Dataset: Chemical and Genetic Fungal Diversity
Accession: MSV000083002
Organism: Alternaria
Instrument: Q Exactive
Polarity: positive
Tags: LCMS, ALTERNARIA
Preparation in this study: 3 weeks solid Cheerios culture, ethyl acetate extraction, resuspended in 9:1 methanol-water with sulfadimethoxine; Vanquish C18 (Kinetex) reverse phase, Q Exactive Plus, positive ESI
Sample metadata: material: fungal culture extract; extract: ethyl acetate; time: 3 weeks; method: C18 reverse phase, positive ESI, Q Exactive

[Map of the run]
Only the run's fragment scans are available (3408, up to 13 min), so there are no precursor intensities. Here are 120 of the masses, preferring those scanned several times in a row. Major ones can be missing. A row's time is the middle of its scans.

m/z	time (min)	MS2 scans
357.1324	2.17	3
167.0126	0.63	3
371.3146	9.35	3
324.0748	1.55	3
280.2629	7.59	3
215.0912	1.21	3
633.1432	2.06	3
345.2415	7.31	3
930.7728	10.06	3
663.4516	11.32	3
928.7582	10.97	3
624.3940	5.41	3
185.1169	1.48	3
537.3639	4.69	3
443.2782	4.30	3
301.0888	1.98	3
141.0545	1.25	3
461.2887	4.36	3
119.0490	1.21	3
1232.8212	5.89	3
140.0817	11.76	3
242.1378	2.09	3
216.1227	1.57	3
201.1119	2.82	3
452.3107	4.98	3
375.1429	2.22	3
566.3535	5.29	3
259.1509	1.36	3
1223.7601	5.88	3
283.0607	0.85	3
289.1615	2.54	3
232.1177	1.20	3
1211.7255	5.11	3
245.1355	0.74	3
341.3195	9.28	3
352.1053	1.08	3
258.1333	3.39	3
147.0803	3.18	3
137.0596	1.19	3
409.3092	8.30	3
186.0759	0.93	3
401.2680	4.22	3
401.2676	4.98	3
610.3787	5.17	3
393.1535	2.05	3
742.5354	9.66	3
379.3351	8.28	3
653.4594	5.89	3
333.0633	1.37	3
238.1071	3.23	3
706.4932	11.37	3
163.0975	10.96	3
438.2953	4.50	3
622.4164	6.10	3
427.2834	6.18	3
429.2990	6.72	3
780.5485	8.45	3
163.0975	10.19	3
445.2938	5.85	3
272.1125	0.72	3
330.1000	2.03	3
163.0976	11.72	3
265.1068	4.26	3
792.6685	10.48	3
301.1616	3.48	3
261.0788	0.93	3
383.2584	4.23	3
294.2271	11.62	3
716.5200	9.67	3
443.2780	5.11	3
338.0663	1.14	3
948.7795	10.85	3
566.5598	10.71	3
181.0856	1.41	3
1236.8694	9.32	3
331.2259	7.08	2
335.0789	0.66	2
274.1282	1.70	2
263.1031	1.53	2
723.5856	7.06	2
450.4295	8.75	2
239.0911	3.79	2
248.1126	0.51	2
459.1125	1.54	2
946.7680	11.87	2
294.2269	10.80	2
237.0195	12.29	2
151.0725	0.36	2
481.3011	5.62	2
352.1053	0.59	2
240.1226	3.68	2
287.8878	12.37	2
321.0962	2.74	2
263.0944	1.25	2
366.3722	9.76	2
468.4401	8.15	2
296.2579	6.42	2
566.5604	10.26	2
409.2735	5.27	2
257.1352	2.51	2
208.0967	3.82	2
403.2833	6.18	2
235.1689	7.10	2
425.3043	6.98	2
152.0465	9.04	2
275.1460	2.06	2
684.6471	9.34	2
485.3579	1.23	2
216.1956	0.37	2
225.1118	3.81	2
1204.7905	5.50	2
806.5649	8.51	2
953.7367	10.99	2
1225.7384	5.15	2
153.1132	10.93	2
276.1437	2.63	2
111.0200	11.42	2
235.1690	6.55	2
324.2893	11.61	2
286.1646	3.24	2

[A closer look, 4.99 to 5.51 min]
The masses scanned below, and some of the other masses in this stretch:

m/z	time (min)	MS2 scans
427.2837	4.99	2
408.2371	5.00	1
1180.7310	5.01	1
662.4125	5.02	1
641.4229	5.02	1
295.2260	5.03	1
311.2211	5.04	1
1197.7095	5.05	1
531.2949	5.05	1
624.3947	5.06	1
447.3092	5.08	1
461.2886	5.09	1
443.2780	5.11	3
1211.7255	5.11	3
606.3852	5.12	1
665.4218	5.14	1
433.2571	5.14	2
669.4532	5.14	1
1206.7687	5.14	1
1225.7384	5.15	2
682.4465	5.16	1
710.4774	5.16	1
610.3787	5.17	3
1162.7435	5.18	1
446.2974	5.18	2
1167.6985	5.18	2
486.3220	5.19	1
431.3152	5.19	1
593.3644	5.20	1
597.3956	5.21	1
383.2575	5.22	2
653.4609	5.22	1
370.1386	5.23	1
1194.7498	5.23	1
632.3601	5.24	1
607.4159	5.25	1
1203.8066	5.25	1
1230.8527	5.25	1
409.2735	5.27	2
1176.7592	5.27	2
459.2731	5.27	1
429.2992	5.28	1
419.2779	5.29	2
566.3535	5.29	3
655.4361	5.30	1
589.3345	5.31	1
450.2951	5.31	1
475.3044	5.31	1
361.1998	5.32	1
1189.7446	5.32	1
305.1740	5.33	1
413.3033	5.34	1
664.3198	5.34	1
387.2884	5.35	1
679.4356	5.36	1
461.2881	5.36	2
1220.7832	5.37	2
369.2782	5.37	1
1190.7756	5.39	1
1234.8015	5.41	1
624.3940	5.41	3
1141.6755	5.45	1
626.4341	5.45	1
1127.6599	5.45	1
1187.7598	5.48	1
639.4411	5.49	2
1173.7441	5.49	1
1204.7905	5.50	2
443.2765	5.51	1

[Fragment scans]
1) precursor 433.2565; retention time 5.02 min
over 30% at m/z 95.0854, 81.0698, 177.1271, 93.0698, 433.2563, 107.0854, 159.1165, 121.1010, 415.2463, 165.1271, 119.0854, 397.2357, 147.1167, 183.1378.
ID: Ion formula C25H37O6+; adduct and structure open.

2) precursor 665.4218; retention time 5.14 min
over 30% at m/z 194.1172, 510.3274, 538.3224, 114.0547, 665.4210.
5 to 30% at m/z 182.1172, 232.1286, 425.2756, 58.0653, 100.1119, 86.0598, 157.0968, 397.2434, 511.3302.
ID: Fragment formulas: 538.3224 C26H44N5O7+, 510.3274 C25H44N5O6+, 194.1172 C11H16NO2+. C33H57N6O8+; most likely C33H56N6O8 as [M+H]+. No structure assigned. Class: Peptidomimetics.

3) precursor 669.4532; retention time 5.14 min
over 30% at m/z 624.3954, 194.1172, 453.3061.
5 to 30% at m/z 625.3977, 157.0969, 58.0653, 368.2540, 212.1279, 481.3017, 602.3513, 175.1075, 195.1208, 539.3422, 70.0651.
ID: Precursor loses C2H7N to 624.3954. Fragments with one fitting formula: 157.0969 C7H13N2O2+, 70.0651 C4H8N+, 58.0653 C3H8N+. Ranked ion formulas (unconfirmed): C33H61N6O8+ 0.23.

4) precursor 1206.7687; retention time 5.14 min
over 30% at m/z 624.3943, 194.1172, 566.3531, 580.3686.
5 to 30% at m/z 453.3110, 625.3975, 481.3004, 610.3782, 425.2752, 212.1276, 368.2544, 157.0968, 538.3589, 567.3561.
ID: Fragments with one fitting formula: 157.0968 C7H13N2O2+.

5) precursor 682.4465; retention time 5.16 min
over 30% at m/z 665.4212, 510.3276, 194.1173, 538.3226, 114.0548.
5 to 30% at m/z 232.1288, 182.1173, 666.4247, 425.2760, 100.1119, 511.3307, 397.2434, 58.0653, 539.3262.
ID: Elutes with scan 2, and together they fit one molecule, C33H56N6O8, as [M+H]+ there and [M+NH4]+ here. That would make the ion C33H60N7O8+.

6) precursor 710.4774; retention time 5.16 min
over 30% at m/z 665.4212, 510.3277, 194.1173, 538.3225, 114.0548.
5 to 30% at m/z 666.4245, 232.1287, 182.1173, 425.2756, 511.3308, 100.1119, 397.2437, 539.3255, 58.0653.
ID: Precursor loses C2H7N to 665.4212. Fragments with one fitting formula: 114.0548 C5H8NO2+, 100.1119 C6H14N+, 58.0653 C3H8N+.

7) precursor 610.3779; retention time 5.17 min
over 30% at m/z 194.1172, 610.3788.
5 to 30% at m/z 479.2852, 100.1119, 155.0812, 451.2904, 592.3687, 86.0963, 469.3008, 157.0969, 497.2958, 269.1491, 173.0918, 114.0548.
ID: Assigned product ions: 479.2852 C24H39N4O6+, 194.1172 C11H16NO2+. C30H52N5O8+; most likely C30H51N5O8 as [M+H]+. No structure assigned. Class: Peptidomimetics.

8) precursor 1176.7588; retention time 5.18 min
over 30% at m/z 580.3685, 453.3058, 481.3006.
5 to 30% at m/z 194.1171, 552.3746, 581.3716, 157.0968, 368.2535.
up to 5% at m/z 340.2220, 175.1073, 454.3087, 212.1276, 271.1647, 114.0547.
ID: Ion formula C58H102N11O14+; adduct and structure open. Another ion of the same compound would help confirm this. Much of the strong signal is not assigned to this ion.

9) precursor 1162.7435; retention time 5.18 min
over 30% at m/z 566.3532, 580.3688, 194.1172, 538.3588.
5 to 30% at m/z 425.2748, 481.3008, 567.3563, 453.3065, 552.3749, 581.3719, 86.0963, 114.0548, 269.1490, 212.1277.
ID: Fragments with one fitting formula: 114.0548 C5H8NO2+, 86.0963 C5H12N+.

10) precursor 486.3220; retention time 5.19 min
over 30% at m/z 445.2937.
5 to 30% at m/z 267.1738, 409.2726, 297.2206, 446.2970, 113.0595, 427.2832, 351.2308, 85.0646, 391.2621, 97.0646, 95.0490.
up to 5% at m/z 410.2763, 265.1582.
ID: Fragments with one fitting formula: 113.0595 C6H9O2+, 97.0646 C6H9O+, 95.0490 C6H7O+, 85.0646 C5H9O+. Ranked ion formulas (unconfirmed): C29H44NO5+ 0.21.

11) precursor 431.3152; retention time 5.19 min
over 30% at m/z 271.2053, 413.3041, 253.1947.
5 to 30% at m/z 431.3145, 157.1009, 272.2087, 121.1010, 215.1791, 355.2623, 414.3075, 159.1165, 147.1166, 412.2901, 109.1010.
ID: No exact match. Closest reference: diosgenin, CC1CCC2(OC1)OC1CC3C4CC=C5CC(O)CCC5(C)C4CCC3(C)C1C2C ([M+H]+ 415.3207), shifted by +15.9949 (+O). Ion C27H43O4+, neutral C27H42O4. The link is tentative.

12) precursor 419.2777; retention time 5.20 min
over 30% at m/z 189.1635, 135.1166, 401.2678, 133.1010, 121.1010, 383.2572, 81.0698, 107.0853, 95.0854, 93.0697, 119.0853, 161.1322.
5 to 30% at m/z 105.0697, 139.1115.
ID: Level 3: related to the [M+H-H2O]+ ion of terpestacin, CC1=CCC2(C)C(=O)C(O)=C(C(C)CO)C2CC=C(C)C(O)CCC(C)=CCC1, with +H2O2 (+34.0055 Da). Ion formula C25H39O5+. The link is tentative.

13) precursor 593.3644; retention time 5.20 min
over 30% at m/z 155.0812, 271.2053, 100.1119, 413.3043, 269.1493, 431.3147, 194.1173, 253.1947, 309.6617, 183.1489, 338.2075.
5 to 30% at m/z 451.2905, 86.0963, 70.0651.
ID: Fragments with one fitting formula: 155.0812 C7H11N2O2+, 100.1119 C6H14N+, 86.0963 C5H12N+, 70.0651 C4H8N+. Often a marker: 86.0963 (leucine or isoleucine immonium), 70.0651 (proline immonium); isomers are possible. Ranked ion formulas (unconfirmed): C29H49N6O7+ 0.69. If right, neutral C29H48N6O7, [M+H]+.

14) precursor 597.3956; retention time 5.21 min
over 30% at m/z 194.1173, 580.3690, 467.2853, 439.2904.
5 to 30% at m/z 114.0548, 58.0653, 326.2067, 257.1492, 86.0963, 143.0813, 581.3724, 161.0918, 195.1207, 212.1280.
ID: Precursor loses NH3 to 580.3690. [M+NH4]+ of C29H49N5O7; probably destruxin B2, CC(C)CC1OC(=O)CCNC(=O)C(C)N(C)C(=O)C(C(C)C)N(C)C(=O)C(C(C)C)NC(=O)C2CCCN2C1=O or a near isomer. Class: Peptidomimetics.

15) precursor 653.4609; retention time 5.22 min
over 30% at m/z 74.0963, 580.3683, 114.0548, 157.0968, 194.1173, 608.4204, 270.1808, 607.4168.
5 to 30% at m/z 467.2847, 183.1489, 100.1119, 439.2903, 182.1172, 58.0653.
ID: Fragments with one fitting formula: 157.0968 C7H13N2O2+, 114.0548 C5H8NO2+, 100.1119 C6H14N+, 74.0963 C4H12N+, 58.0653 C3H8N+.

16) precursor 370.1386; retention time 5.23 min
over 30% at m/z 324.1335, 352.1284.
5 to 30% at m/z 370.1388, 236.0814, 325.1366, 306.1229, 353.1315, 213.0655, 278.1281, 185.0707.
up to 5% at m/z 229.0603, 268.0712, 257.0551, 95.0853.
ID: Peaks explained: 352.1284 C19H18N3O4+, 324.1335 C18H18N3O3+, 306.1229 C18H16N3O2+, 278.1281 C17H16N3O+, 236.0814 C14H10N3O+, 213.0655 C12H9N2O2+. C19H20N3O5+; most likely C19H19N3O5 as [M+H]+. No structure assigned.

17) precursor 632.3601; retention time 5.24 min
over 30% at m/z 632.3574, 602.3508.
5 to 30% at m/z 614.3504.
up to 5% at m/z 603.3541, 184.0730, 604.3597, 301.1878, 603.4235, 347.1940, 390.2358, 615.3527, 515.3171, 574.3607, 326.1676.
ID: Elutes with scan 7, and together they fit one molecule, C30H51N5O8, as [M+H]+ there and [M+Na]+ here. Going by this scan only: Precursor loses H2O to 614.3504, CH2O to 602.3508.

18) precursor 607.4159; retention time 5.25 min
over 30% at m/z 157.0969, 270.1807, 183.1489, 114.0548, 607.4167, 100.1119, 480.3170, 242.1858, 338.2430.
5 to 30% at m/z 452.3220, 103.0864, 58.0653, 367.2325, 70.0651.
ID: Fragments: 270.1807 C13H24N3O3+, 157.0969 C7H13N2O2+. C31H55N6O6+; most likely C31H54N6O6 as [M+H]+. No structure assigned.

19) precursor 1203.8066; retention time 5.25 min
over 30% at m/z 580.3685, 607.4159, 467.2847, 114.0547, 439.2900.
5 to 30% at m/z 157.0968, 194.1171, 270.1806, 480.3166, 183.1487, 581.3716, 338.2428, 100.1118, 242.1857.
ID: Fragments with one fitting formula: 157.0968 C7H13N2O2+, 114.0547 C5H8NO2+, 100.1118 C6H14N+.

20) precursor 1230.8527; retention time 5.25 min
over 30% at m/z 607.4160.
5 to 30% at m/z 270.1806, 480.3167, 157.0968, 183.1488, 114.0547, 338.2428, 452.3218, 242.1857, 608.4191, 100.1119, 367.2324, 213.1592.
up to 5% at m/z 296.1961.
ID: Comes out with scan 18, and the two masses fit one molecule, C31H54N6O6, as [M+H]+ there and [2M+NH4]+ here. The ion is then C62H112N13O12+.

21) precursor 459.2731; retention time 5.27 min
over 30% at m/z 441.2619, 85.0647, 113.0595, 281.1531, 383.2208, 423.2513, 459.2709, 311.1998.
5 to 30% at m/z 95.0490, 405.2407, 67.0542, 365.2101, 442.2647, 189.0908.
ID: Ion formula C27H39O6+; adduct and structure open.

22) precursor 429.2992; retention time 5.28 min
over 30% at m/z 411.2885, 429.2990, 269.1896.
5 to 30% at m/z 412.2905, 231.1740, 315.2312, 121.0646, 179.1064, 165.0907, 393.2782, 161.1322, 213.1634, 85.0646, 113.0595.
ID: Fragments: 411.2885 C27H39O3+, 269.1896 C19H25O+, 231.1740 C16H23O+. Ion formula C27H41O4+; adduct and structure open.

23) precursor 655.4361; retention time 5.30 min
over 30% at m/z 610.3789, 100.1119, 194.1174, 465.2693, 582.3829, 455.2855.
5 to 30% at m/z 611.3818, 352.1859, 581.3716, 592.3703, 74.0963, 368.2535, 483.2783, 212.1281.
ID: Precursor loses C2H7N to 610.3789. Fragments with one fitting formula: 100.1119 C6H14N+, 74.0963 C4H12N+.

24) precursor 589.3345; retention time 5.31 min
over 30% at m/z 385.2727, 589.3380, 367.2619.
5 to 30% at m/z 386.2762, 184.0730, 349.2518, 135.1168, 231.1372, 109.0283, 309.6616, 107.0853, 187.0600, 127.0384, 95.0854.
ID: C33H49O9+; most likely C33H48O9 as [M+H]+. No structure assigned.

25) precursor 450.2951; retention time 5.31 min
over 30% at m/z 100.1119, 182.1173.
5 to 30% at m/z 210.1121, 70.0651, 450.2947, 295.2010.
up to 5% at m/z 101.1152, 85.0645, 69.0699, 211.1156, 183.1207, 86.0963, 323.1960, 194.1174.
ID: Fragments with one fitting formula: 100.1119 C6H14N+, 70.0651 C4H8N+. Often a marker: 70.0651 (proline immonium); isomers are possible. Ranked ion formulas (unconfirmed): C24H40N3O5+ 0.84. If right, neutral C24H39N3O5, [M+H]+.

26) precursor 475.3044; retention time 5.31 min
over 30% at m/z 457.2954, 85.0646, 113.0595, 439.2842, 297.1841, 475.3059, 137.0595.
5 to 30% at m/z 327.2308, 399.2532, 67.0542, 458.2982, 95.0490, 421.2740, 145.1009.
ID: Assigned product ions: 457.2954 C28H41O5+, 113.0595 C6H9O2+, 85.0646 C5H9O+. Ion formula C28H43O6+; adduct and structure open.

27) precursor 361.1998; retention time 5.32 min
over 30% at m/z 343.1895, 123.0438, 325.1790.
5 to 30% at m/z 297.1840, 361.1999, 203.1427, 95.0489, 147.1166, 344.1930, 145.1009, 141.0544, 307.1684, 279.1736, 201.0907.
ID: Assigned ions: 343.1895 C21H27O4+, 325.1790 C21H25O3+, 297.1840 C20H25O2+, 203.1427 C14H19O+, 123.0438 C7H7O2+, 95.0489 C6H7O+. Ion formula C21H29O5+; adduct and structure open. Class: Prenol lipids.

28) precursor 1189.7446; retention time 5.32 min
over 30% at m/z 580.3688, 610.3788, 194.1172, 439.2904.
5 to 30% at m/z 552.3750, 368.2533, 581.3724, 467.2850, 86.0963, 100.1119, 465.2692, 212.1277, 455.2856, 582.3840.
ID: Fragments with one fitting formula: 100.1119 C6H14N+, 86.0963 C5H12N+.

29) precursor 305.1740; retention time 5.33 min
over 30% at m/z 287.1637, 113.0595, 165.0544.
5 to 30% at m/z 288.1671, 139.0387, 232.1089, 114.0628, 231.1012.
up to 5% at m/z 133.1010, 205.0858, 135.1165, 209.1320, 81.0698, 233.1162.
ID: Assigned product ions: 287.1637 C18H23O3+, 231.1012 C14H15O3+, 165.0544 C9H9O3+, 139.0387 C7H7O3+, 133.1010 C10H13+, 113.0595 C6H9O2+. Ion formula C18H25O4+; adduct and structure open.

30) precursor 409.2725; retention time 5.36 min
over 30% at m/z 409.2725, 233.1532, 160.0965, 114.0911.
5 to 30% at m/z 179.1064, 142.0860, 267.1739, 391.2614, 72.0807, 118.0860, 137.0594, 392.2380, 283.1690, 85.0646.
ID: Precursor loses H2O to 391.2614. Ion formula probably C27H37O3+. Another ion of the same compound would help confirm this.

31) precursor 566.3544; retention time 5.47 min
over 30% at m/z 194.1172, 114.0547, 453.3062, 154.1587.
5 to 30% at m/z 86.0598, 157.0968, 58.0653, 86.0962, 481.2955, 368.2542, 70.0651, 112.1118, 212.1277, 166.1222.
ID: C28H48N5O7+; most likely C28H47N5O7 as [M+H]+. No structure assigned. Class: Peptidomimetics.
Structure candidates for C28H47N5O7 [M+H]+, most likely first: CCC1NC(=O)C2CCCN2C(=O)C(CC(C)C)OC(=O)CCNC(=O)C(C)N(C)C(=O)C(C(C)C)N(C)C1=O 0.06; CCC(C)C1NC(=O)C2CCCN2C(=O)C(CC(C)C)OC(=O)CCNC(=O)C(C)N(C)C(=O)C(C)N(C)C1=O (in silico) 0.05; none of these 0.89

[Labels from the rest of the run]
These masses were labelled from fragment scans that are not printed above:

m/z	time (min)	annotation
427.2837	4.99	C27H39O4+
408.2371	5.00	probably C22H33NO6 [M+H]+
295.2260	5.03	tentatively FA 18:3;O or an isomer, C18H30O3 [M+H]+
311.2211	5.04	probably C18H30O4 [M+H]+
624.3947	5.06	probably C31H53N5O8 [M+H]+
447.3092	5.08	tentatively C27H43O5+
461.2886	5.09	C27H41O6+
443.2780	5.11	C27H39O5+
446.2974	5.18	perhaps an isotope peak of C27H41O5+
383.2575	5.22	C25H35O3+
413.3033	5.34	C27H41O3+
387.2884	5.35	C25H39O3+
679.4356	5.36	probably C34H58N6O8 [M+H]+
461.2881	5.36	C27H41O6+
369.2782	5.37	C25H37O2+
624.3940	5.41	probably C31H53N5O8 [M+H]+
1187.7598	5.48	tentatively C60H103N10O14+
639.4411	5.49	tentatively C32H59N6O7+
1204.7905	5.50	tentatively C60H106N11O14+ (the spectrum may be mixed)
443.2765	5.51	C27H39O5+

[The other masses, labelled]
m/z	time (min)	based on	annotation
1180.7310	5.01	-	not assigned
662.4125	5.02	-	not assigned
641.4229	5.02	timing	probably [M+NH4]+ of the molecule that gives 624.3947 (C31H53N5O8)
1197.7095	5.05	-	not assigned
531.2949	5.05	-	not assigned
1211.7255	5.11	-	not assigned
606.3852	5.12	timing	probably [M+H-H2O]+ of the molecule that gives 624.3947 (C31H53N5O8)
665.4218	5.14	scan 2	probably C33H56N6O8 [M+H]+
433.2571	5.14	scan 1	C25H37O6+
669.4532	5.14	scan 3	not assigned
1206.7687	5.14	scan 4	not assigned
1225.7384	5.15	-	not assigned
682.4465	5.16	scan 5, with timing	probably [M+NH4]+ of the molecule that gives 665.4218 (C33H56N6O8)
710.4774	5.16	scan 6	not assigned
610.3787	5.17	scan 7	probably C30H51N5O8 [M+H]+
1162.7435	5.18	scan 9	not assigned
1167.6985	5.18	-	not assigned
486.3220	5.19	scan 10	not assigned
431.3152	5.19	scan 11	probably C27H42O4 [M+H]+
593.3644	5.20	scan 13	not assigned
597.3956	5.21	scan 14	likely destruxin B2 or an isomer, C29H49N5O7 [M+NH4]+
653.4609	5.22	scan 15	not assigned
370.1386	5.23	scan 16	probably C19H19N3O5 [M+H]+
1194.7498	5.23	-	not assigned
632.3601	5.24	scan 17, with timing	probably [M+Na]+ of the molecule that gives 610.3787 (C30H51N5O8)
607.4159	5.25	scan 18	probably C31H54N6O6 [M+H]+
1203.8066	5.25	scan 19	not assigned
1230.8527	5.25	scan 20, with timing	probably [2M+NH4]+ of the molecule that gives 607.4159 (C31H54N6O6)
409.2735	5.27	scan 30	tentatively C27H37O3+
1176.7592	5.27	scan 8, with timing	probably [2M+NH4]+ of the molecule that gives 597.3956 (likely destruxin B2 or an isomer)
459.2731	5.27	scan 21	C27H39O6+
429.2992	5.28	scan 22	C27H41O4+
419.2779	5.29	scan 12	C25H39O5+
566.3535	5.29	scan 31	probably C28H47N5O7 [M+H]+
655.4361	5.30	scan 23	not assigned
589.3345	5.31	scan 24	probably C33H48O9 [M+H]+
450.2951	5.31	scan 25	not assigned
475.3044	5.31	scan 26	C28H43O6+
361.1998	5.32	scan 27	C21H29O5+
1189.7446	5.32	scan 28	not assigned
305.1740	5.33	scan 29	C18H25O4+
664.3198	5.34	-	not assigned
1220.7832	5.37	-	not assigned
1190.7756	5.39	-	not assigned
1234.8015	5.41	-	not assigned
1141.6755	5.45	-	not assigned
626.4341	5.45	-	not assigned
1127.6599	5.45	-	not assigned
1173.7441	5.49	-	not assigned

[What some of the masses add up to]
- At 5.06 min, 3 masses probably come from one molecule, C31H53N5O8: 624.3947 [M+H]+, 641.4229 [M+NH4]+ and 606.3852 [M+H-H2O]+.
- At 5.14 min, 2 masses probably come from one molecule, C33H56N6O8: 665.4218 [M+H]+ and 682.4465 [M+NH4]+.
- At 5.17 min, 2 masses probably come from one molecule, C30H51N5O8: 610.3787 [M+H]+ and 632.3601 [M+Na]+.
- At 5.21 min, 2 masses probably come from one molecule, likely destruxin B2 or an isomer (C29H49N5O7): 597.3956 [M+NH4]+ and 1176.7592 [2M+NH4]+.
- At 5.25 min, 2 masses probably come from one molecule, C31H54N6O6: 607.4159 [M+H]+ and 1230.8527 [2M+NH4]+.